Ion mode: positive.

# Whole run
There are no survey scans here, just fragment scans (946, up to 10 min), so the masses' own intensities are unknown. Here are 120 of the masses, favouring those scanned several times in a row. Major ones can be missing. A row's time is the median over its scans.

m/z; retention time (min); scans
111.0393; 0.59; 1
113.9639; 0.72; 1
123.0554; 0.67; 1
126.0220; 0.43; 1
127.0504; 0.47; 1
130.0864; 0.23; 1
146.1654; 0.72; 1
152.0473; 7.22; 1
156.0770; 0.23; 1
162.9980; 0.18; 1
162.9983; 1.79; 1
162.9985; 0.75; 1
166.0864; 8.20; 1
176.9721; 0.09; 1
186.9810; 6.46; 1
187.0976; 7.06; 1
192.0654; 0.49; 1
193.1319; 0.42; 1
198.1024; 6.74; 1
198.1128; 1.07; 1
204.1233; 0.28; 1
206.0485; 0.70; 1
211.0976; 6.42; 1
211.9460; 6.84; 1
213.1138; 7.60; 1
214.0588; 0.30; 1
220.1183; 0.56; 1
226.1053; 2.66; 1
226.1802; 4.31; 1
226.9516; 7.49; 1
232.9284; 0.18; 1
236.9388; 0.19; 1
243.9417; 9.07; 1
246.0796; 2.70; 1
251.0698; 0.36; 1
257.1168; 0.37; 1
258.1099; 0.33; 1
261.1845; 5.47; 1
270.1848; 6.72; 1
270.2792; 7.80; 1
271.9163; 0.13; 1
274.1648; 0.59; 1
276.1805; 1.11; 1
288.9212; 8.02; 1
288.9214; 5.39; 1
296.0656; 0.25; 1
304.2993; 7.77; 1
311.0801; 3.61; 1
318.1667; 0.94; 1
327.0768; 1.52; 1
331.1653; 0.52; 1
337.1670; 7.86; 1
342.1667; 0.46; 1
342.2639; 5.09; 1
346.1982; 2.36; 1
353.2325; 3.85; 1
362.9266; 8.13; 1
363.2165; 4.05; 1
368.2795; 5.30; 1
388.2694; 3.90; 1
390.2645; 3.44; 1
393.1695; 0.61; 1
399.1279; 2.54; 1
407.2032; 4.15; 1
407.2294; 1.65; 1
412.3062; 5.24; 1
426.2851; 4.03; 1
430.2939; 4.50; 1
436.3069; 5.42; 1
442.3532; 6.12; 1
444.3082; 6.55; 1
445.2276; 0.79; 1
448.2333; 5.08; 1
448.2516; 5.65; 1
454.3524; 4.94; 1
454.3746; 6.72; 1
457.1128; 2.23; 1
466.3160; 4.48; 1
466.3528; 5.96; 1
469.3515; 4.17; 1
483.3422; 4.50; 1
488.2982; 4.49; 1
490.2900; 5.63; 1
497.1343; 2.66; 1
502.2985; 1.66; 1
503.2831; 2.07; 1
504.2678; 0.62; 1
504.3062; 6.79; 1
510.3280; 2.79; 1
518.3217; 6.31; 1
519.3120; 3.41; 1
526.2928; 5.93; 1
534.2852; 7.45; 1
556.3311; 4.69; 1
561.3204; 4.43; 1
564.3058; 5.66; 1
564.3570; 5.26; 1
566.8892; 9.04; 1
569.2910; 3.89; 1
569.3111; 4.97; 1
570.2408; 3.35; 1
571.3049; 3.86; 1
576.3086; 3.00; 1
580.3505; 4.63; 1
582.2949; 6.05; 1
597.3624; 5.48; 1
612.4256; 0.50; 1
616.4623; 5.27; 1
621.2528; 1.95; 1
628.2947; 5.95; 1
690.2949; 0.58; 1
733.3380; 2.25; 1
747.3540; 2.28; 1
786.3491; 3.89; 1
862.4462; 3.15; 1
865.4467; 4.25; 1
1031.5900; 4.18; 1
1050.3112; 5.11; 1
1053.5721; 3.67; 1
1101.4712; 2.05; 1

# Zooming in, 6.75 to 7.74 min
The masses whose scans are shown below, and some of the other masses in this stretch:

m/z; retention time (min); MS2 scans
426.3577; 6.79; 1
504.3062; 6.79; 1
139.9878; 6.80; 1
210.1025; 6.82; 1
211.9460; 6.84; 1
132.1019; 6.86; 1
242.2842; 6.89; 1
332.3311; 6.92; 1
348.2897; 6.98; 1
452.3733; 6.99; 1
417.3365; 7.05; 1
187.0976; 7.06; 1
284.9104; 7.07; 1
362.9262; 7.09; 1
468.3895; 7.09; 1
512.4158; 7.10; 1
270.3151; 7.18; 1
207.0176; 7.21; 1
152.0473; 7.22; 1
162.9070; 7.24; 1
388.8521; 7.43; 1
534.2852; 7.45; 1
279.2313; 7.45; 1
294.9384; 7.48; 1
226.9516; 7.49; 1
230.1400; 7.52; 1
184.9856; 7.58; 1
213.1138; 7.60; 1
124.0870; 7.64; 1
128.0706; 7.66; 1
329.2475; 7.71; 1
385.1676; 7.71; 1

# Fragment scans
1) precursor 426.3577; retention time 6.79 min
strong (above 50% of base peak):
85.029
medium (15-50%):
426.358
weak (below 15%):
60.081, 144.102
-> The ion is C25H48NO4+.
Annotated peaks: 60.081 = C3H10N+; 85.029 = C4H5O2+; 144.102 = C7H14NO2+; 426.358 = C25H48NO4+ precursor

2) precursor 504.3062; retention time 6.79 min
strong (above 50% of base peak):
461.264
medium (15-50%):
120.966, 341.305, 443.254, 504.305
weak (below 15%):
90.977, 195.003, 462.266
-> Lipid LPE 18:0 (C23H48NO7P, [M+Na]+), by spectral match. The spectrum gives chain length, not branching or attachment site.
Annotated peaks: 195.003 = C3H9NaO6P+; 341.305 = C21H41O3+; 443.254 = C21H41NaO6P+ (loss of C2H7NO); 461.264 = C21H43NaO7P+ (loss of C2H5N); 504.305 = C23H48NNaO7P+ precursor

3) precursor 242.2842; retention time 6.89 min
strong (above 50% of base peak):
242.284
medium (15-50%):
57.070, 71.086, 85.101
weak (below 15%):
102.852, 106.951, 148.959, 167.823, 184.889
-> The ion is C16H36N+.
Annotated peaks: 57.070 = C4H9+; 71.086 = C5H11+; 85.101 = C6H13+; 242.284 = C16H36N+ precursor

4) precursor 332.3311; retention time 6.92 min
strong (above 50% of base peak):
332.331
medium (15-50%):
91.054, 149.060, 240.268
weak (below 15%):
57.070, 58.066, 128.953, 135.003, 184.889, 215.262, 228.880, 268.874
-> Benzyl-dimethyl-tetradecylammonium, CCCCCCCCCCCCCC[N+](C)(C)Cc1ccccc1 or a close isomer (C23H42N, [M]+). Likely class: Benzene and substituted derivatives.
Annotated peaks: 57.070 = C4H9+; 58.066 = C3H8N+; 91.054 = C7H7+; 240.268 = C16H34N+ (loss of C7H8); 332.331 = C23H42N+ precursor

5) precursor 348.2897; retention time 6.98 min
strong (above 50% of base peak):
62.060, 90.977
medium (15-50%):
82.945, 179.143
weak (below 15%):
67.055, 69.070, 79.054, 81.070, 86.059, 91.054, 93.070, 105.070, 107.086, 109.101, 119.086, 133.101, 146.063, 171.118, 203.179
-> Level 3: NAE 20:4 | C22H37NO2 | [M+H]+.
Annotated peaks: 62.060 = C2H8NO+; 67.055 = C5H7+; 69.070 = C5H9+; 79.054 = C6H7+; 81.070 = C6H9+; 86.059 = C4H8NO+; 91.054 = C7H7+; 93.070 = C7H9+; 105.070 = C8H9+; 107.086 = C8H11+; 109.101 = C8H13+; 119.086 = C9H11+; 133.101 = C10H13+; 171.118 = C13H15+; 179.143 = C12H19O+; 203.179 = C15H23+

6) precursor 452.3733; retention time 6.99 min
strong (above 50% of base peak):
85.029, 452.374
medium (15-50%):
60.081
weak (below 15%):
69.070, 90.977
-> The ion is C27H50NO4+.
Annotated peaks: 60.081 = C3H10N+; 69.070 = C5H9+; 85.029 = C4H5O2+; 452.374 = C27H50NO4+ precursor

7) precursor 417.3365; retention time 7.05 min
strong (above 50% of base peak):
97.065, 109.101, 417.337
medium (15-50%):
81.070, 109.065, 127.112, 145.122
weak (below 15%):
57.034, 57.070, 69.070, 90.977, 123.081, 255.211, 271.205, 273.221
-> The ion is C27H45O3+. Likely class: Steroids and steroid derivatives.
Annotated peaks: 57.034 = C3H5O+; 57.070 = C4H9+; 69.070 = C5H9+; 81.070 = C6H9+; 97.065 = C6H9O+; 109.065 = C7H9O+; 109.101 = C8H13+; 123.081 = C8H11O+; 127.112 = C8H15O+; 145.122 = C8H17O2+; 255.211 = C19H27+; 271.205 = C19H27O+; 273.221 = C19H29O+; 417.337 = C27H45O3+ precursor

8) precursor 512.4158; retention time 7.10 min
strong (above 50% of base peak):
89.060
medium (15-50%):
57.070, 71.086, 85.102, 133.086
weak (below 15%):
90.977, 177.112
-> Likely formula C26H54O8 ([M+NH4]+, ion C26H58NO8+).
Annotated peaks: 57.070 = C4H9+; 71.086 = C5H11+; 85.102 = C6H13+; 89.060 = C4H9O2+; 133.086 = C6H13O3+; 177.112 = C8H17O4+
Ranked candidates for C26H54O8 [M+NH4]+: Dodecylheptaglycol, CCCCCCCCCCCCOCCOCCOCCOCCOCCOCCOCCO, p=50%; not listed, p=50%

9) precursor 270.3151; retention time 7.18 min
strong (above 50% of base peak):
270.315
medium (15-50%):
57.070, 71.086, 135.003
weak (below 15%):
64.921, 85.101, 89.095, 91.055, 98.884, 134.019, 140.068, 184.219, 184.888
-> The ion is C18H40N+. Likely class: Organonitrogen compounds.
Annotated peaks: 57.070 = C4H9+; 71.086 = C5H11+; 85.101 = C6H13+; 270.315 = C18H40N+ precursor

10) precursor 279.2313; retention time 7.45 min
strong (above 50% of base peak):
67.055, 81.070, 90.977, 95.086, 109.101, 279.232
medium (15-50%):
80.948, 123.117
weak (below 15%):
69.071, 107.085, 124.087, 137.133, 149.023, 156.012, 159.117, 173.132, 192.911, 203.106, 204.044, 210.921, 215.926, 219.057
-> The ion is C18H31O2+.
Annotated peaks: 67.055 = C5H7+; 69.071 = C5H9+; 81.070 = C6H9+; 95.086 = C7H11+; 107.085 = C8H11+; 109.101 = C8H13+; 123.117 = C9H15+; 137.133 = C10H17+; 279.232 = C18H31O2+ precursor

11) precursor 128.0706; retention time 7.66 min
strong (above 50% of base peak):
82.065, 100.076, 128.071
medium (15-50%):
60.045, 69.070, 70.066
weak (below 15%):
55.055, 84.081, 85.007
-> The ion is C6H10NO2+.
Annotated peaks: 55.055 = C4H7+ (loss of C2H3NO2); 60.045 = C2H6NO+ (loss of C4H4O); 69.070 = C5H9+ (loss of CHNO2); 70.066 = C4H8N+ (loss of C2H2O2); 82.065 = C5H8N+ (loss of CH2O2); 84.081 = C5H10N+ (loss of CO2); 100.076 = C5H10NO+ (loss of CO); 128.071 = C6H10NO2+ precursor
Ranked candidates for C6H9NO2 [M+H]+: 5,6,7,7a-tetrahydro-3H-pyrrolo[1,2-c][1,3]oxazol-1-one, O=C1OCN2CCCC12, p=21%; not listed, p=79%

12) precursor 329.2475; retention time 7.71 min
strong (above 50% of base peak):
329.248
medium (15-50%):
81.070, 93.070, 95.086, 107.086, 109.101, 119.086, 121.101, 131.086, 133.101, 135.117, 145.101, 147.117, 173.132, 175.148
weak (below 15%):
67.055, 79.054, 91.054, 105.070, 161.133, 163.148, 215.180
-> The ion is C22H33O2+.
Annotated peaks: 67.055 = C5H7+; 79.054 = C6H7+; 81.070 = C6H9+; 91.054 = C7H7+; 93.070 = C7H9+; 95.086 = C7H11+; 105.070 = C8H9+; 107.086 = C8H11+; 109.101 = C8H13+; 119.086 = C9H11+; 121.101 = C9H13+; 131.086 = C10H11+; 133.101 = C10H13+; 135.117 = C10H15+; 145.101 = C11H13+; 147.117 = C11H15+; 161.133 = C12H17+; 163.148 = C12H19+; 173.132 = C13H17+; 175.148 = C13H19+; 215.180 = C16H23+; 329.248 = C22H33O2+ precursor

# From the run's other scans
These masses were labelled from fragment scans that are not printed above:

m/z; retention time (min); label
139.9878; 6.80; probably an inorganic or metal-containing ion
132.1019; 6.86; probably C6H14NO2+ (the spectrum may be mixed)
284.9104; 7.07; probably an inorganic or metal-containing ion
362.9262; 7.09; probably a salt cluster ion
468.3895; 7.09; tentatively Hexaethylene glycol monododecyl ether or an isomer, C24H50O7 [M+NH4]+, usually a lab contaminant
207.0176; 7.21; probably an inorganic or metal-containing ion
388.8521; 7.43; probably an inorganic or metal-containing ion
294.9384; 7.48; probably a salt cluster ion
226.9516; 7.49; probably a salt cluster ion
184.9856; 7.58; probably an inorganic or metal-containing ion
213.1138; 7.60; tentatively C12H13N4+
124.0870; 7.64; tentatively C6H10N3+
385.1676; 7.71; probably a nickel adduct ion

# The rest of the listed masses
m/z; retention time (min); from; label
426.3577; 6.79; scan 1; C25H48NO4+
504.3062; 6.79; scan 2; putatively LPE 18:0, C23H48NO7P [M+Na]+
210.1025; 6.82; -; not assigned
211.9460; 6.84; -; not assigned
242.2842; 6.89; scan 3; C16H36N+
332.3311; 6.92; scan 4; Benzyl-dimethyl-tetradecylammonium or an isomer, C23H42N [M]+, usually a lab contaminant
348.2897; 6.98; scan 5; NAE 20:4, C22H37NO2 [M+H]+
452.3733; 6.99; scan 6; C27H50NO4+
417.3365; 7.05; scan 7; C27H45O3+
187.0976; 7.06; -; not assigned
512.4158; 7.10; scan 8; probably C26H54O8 [M+NH4]+
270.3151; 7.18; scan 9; C18H40N+
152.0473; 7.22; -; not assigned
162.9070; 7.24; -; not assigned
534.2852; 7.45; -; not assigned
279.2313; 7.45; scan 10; C18H31O2+
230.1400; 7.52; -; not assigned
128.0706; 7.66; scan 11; C6H10NO2+
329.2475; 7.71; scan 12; C22H33O2+